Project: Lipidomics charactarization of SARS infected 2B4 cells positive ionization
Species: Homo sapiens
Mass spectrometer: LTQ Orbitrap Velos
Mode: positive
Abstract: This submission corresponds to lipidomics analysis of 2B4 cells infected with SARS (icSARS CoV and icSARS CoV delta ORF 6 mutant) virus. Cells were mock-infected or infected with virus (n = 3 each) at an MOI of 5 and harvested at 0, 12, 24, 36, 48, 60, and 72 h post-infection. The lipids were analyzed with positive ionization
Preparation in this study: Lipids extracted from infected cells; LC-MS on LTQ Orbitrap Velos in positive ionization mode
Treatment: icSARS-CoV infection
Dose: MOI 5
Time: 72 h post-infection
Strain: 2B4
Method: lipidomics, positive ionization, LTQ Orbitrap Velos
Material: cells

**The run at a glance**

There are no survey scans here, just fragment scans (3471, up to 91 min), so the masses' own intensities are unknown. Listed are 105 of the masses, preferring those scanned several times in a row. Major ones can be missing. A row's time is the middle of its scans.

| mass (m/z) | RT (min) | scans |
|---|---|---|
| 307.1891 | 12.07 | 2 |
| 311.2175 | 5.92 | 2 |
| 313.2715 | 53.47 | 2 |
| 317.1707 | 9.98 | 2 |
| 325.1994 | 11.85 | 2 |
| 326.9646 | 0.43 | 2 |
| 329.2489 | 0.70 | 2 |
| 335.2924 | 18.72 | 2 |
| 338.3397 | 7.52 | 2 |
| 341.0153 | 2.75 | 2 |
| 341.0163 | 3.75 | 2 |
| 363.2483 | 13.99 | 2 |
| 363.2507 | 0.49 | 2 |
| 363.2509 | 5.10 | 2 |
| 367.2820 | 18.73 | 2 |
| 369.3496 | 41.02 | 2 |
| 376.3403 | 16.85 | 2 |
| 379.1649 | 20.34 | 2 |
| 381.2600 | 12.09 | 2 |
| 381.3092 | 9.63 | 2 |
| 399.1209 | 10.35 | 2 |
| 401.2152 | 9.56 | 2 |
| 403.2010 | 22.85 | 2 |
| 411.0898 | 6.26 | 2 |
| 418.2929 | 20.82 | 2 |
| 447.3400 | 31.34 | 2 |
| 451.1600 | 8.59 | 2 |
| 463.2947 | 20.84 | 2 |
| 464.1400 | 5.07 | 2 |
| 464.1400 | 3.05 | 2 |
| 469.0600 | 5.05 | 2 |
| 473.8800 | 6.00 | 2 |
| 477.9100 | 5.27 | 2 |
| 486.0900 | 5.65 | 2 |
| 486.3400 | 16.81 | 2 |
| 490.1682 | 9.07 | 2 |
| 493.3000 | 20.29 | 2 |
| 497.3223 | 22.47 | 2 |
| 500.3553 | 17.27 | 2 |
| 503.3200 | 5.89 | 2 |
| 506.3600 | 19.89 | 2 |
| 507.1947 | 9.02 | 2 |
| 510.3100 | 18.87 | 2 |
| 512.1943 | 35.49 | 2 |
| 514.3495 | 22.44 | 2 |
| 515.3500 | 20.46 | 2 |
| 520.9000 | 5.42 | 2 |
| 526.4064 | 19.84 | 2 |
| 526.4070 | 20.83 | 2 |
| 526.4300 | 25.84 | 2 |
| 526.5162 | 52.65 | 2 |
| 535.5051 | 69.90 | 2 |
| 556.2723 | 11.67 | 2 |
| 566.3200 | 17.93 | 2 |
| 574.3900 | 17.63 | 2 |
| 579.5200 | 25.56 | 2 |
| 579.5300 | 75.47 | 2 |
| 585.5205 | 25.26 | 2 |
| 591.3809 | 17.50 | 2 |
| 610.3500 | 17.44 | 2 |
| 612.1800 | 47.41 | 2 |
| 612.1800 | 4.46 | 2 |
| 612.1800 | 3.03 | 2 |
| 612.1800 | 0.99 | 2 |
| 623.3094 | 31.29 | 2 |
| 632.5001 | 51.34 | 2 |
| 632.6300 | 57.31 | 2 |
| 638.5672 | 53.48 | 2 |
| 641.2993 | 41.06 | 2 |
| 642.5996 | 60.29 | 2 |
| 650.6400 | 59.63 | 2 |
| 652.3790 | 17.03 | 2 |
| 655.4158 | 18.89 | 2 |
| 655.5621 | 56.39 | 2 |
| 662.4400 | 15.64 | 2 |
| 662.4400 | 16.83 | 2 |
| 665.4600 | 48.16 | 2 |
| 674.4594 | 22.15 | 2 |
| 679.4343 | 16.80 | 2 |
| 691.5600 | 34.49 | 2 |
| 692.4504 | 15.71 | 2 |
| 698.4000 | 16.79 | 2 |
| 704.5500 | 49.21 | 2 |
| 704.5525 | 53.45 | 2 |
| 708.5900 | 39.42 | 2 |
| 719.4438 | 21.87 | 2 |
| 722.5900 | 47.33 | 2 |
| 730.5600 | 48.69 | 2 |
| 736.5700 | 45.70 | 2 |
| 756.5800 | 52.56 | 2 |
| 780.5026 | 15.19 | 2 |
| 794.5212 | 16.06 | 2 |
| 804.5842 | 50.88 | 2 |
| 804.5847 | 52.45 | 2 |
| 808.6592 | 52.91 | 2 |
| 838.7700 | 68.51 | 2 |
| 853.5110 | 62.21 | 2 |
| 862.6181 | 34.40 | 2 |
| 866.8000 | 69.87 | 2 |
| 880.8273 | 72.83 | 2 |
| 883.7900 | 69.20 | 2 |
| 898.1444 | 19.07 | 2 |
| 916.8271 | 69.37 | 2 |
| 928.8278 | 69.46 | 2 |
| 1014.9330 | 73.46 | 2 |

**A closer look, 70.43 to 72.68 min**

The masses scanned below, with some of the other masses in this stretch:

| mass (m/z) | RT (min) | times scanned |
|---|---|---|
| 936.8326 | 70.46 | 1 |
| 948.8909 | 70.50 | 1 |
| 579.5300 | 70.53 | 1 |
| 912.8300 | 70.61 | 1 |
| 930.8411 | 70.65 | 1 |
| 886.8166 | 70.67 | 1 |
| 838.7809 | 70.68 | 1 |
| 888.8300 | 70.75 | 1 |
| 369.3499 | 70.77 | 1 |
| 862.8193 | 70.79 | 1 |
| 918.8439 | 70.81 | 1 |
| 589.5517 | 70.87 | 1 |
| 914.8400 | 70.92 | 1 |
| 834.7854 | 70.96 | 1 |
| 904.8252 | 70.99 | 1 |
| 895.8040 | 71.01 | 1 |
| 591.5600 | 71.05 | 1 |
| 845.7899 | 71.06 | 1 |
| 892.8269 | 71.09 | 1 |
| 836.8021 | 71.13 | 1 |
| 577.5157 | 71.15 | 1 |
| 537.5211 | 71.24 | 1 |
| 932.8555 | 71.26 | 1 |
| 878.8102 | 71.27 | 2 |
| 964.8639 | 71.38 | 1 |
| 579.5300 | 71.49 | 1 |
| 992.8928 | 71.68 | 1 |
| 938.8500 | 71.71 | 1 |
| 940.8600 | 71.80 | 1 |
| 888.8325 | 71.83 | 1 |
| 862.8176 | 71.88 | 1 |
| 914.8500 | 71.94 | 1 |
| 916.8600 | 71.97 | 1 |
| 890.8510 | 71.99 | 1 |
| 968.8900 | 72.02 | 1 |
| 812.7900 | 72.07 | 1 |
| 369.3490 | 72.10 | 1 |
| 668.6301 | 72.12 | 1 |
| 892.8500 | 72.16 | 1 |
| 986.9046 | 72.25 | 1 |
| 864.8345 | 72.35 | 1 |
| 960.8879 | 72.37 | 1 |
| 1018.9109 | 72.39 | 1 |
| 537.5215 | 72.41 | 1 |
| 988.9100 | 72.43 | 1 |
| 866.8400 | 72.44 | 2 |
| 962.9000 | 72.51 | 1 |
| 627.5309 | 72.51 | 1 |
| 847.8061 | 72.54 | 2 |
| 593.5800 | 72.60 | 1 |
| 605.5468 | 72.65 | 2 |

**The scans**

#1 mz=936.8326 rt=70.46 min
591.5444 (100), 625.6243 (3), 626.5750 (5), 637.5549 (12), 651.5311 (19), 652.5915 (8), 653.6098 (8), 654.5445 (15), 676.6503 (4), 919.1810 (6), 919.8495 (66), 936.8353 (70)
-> Tentative composition C61H110NO5+.
Peak formulas, by exact mass:
  591.5444 C42H71O+
  637.5549 C43H73O3+
  651.5311 C43H71O4+
  654.5445 C42H72NO4+
  936.8353 precursor

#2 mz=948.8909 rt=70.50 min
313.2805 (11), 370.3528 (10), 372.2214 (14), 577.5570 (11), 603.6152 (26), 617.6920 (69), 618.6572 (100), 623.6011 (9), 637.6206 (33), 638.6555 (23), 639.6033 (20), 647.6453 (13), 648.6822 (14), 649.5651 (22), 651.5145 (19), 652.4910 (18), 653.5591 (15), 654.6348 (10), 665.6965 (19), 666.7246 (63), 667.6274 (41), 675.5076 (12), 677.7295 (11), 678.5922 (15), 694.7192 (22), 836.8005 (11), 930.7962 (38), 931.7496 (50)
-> Tentative composition C60H118NO6+.

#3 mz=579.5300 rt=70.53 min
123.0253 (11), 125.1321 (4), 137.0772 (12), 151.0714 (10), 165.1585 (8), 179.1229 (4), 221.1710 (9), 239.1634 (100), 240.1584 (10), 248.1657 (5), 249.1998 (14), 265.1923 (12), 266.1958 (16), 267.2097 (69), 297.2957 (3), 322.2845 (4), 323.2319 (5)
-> Tentative composition C37H71O4+.
Peak formulas, by exact mass:
  125.1321 C9H17+
  239.1634 C14H23O3+
  267.2097 C20H27+

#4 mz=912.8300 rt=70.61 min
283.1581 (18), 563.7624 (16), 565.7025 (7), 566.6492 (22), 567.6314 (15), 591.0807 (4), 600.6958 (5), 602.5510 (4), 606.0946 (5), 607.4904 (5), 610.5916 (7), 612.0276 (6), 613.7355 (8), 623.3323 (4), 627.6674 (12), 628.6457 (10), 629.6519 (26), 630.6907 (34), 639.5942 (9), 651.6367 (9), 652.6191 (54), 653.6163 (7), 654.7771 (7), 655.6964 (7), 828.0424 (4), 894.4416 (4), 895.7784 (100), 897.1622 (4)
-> Tentative composition C59H110NO5+. A better scan would help confirm this.

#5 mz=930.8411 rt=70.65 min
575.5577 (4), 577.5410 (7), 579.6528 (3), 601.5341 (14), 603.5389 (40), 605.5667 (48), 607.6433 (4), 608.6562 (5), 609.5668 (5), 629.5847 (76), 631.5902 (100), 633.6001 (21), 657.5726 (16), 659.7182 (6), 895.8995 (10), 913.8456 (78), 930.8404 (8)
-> Tentative composition C59H112NO6+.

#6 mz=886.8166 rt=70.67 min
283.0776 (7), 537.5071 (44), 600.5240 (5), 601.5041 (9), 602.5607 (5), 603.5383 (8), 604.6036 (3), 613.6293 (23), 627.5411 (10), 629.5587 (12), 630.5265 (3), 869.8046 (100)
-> Tentative composition C57H108NO5+. A better scan would help confirm this. Much of the strong signal is not assigned to this ion.

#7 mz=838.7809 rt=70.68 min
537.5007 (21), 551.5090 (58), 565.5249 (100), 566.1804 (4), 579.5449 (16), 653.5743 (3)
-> Composition C52H104NO6+; not identified further. A better scan would help confirm this.

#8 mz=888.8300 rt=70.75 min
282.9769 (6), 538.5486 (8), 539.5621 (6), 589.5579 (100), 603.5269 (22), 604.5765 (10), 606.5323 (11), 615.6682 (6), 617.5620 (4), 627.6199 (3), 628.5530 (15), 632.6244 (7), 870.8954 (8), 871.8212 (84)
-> Tentative composition C57H110NO5+. A better scan would help confirm this.

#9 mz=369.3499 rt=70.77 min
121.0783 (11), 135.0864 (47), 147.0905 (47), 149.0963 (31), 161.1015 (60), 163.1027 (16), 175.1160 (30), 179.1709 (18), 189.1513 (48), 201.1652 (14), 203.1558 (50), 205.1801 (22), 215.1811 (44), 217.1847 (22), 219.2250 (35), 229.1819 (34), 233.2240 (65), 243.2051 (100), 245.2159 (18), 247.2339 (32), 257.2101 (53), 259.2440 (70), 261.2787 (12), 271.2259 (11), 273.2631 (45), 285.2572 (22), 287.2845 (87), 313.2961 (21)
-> Composition C27H45+; not identified further. A better scan would help confirm this. Much of the strong signal is not assigned to this ion.

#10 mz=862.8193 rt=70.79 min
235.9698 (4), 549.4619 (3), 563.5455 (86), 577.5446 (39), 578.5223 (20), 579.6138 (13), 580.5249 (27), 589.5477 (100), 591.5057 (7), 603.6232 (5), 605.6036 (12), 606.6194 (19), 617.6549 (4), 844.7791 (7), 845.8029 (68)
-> Tentative composition C55H108NO5+.

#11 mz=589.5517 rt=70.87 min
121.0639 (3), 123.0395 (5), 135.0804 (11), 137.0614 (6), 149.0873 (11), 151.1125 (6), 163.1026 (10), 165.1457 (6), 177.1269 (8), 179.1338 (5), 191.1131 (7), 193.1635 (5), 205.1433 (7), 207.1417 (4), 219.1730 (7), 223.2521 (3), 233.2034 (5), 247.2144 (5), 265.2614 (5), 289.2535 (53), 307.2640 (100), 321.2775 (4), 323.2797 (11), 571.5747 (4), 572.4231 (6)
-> Tentative composition C39H73O3+. A better scan would help confirm this.

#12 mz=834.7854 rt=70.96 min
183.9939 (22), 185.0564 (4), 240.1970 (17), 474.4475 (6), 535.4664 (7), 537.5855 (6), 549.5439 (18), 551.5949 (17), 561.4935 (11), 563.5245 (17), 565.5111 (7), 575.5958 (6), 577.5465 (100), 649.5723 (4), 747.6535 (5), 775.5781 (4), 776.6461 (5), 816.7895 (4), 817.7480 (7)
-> Tentative composition C53H104NO5+.

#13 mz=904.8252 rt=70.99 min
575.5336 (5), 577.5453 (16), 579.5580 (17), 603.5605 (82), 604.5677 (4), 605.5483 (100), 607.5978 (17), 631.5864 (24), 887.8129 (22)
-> Tentative composition C57H110NO6+.
Peak formulas, by exact mass:
  605.5483 C39H73O4+
  607.5978 C40H79O3+

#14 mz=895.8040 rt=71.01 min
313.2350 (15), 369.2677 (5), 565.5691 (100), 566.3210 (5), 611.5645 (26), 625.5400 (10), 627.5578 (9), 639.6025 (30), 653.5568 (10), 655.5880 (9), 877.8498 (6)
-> Likely formula C59H106O5 ([M+H]+, ion C59H107O5+). Likely class: Glycerolipids. A better scan would help confirm this.
Peak formulas, by exact mass:
  313.2350 C18H33O4+
  565.5691 C41H73+
  639.6025 C44H79O2+

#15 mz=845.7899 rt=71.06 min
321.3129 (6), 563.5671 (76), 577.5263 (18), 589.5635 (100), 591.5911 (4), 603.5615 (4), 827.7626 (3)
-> Tentative composition C55H105O5+. Much of the strong signal is not assigned to this ion.

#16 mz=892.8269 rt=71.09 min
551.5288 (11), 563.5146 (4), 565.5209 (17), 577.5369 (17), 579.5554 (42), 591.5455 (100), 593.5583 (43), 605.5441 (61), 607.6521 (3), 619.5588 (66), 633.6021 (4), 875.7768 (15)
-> Composition C56H110NO6+; not identified further.

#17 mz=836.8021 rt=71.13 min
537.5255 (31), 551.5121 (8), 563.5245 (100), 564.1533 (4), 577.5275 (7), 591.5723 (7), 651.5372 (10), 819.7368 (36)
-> Composition C53H106NO5+; not identified further. Likely class: Glycerolipids.

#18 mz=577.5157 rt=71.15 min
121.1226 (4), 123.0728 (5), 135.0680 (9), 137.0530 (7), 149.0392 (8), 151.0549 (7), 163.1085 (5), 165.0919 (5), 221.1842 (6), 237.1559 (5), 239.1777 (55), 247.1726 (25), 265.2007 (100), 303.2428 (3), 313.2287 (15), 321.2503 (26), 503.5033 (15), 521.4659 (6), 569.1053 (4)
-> Composition C37H69O4+; not identified further. A better scan would help confirm this.

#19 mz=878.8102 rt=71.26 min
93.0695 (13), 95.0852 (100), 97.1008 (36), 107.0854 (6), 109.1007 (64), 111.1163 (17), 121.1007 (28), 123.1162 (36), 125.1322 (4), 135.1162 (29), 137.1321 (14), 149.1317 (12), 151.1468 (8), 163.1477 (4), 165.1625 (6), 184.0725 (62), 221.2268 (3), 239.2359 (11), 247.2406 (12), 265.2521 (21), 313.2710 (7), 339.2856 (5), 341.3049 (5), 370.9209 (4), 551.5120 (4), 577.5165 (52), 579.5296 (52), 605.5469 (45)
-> Level 3: TG 52:1 | C55H104O6 | [M+NH4]+.
Peak formulas, by exact mass:
  93.0695 C7H9+
  95.0852 C7H11+
  97.1008 C7H13+
  107.0854 C8H11+
  109.1007 C8H13+
  111.1163 C8H15+
  121.1007 C9H13+
  123.1162 C9H15+
  125.1322 C9H17+
  135.1162 C10H15+
  137.1321 C10H17+
  149.1317 C11H17+
  151.1468 C11H19+
  163.1477 C12H19+
  165.1625 C12H21+
  239.2359 C16H31O+
  247.2406 C18H31+
  265.2521 C18H33O+
  313.2710 C19H37O3+
  577.5165 C37H69O4+
  579.5296 C37H71O4+
  605.5469 C39H73O4+

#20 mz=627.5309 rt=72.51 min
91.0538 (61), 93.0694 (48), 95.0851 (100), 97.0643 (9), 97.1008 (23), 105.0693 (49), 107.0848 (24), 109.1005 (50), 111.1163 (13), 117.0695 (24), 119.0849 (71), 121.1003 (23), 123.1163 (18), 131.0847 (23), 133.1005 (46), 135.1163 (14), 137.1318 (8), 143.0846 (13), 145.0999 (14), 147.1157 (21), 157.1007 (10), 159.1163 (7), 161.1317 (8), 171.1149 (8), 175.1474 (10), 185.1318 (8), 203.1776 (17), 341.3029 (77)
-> Likely formula C41H72O5 ([M+H-H2O]+, ion C41H71O4+). Likely class: Glycerolipids.
Peak formulas, by exact mass:
  91.0538 C7H7+
  93.0694 C7H9+
  95.0851 C7H11+
  97.0643 C6H9O+
  97.1008 C7H13+
  105.0693 C8H9+
  107.0848 C8H11+
  109.1005 C8H13+
  111.1163 C8H15+
  117.0695 C9H9+
  119.0849 C9H11+
  121.1003 C9H13+
  123.1163 C9H15+
  131.0847 C10H11+
  133.1005 C10H13+
  135.1163 C10H15+
  137.1318 C10H17+
  143.0846 C11H11+
  145.0999 C11H13+
  147.1157 C11H15+
  157.1007 C12H13+
  159.1163 C12H15+
  161.1317 C12H17+
  175.1474 C13H19+
  185.1318 C14H17+
  203.1776 C15H23+
  341.3029 C21H41O3+

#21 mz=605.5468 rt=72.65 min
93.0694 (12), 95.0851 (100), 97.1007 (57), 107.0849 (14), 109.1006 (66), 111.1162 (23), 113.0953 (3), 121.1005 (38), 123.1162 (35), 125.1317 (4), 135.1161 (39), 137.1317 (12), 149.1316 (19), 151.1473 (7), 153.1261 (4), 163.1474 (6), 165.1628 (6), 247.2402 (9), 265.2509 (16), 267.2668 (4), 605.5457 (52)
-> Likely formula C39H74O5 ([M+H-H2O]+, ion C39H73O4+). Likely class: Glycerolipids.
Peak formulas, by exact mass:
  93.0694 C7H9+
  95.0851 C7H11+
  97.1007 C7H13+
  107.0849 C8H11+
  109.1006 C8H13+
  111.1162 C8H15+
  121.1005 C9H13+
  123.1162 C9H15+
  135.1161 C10H15+
  137.1317 C10H17+
  149.1316 C11H17+
  151.1473 C11H19+
  163.1474 C12H19+
  165.1628 C12H21+
  247.2402 C18H31+
  265.2509 C18H33O+
  267.2668 C18H35O+
  605.5457 precursor

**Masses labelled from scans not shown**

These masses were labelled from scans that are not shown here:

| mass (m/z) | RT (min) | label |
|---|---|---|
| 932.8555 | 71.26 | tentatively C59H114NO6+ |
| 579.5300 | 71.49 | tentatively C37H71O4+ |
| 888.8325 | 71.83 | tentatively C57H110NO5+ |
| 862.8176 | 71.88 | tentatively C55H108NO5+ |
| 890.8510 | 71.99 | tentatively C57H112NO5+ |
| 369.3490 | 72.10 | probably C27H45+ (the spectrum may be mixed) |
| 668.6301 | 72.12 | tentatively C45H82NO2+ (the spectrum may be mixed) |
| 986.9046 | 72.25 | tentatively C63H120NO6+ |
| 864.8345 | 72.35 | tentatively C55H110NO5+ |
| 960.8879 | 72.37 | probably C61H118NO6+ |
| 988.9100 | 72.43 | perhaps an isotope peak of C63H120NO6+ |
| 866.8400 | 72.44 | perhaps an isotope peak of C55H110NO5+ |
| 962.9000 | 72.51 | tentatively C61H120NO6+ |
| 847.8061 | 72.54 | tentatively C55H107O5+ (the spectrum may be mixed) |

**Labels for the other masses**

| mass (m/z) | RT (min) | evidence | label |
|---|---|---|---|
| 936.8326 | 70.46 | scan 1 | tentatively C61H110NO5+ |
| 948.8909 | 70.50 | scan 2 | tentatively C60H118NO6+ |
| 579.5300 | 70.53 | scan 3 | tentatively C37H71O4+ |
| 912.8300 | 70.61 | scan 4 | tentatively C59H110NO5+ |
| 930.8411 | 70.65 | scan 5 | tentatively C59H112NO6+ |
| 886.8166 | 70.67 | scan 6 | tentatively C57H108NO5+ (the spectrum may be mixed) |
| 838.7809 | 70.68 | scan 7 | probably C52H104NO6+ |
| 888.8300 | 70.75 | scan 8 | tentatively C57H110NO5+ |
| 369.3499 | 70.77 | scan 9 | probably C27H45+ (the spectrum may be mixed) |
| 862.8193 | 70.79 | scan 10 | tentatively C55H108NO5+ |
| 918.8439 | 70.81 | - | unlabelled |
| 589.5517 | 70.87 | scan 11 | tentatively C39H73O3+ |
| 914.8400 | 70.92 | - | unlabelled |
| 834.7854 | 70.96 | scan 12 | tentatively C53H104NO5+ |
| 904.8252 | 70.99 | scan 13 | tentatively C57H110NO6+ |
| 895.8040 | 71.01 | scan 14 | probably C59H106O5 [M+H]+ |
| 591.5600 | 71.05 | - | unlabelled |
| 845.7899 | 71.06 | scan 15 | tentatively C55H105O5+ (the spectrum may be mixed) |
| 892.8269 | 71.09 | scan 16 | probably C56H110NO6+ |
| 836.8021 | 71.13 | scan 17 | C53H106NO5+ |
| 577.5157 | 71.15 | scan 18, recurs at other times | probably C37H69O4+ (perhaps background, or a peak's tail) |
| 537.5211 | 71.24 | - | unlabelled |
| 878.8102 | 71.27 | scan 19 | TG 52:1, C55H104O6 [M+NH4]+ |
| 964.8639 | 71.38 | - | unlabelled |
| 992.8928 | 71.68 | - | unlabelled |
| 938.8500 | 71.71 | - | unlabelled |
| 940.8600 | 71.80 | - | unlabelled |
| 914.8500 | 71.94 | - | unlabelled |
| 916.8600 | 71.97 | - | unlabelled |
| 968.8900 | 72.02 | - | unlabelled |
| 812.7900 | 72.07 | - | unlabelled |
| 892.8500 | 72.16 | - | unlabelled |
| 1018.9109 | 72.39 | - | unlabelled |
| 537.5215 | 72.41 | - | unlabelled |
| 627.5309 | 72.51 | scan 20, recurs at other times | probably C41H72O5 [M+H-H2O]+ (perhaps background, or a peak's tail) |
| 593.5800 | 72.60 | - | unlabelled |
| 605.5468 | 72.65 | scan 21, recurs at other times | probably C39H74O5 [M+H-H2O]+ (perhaps background, or a peak's tail) |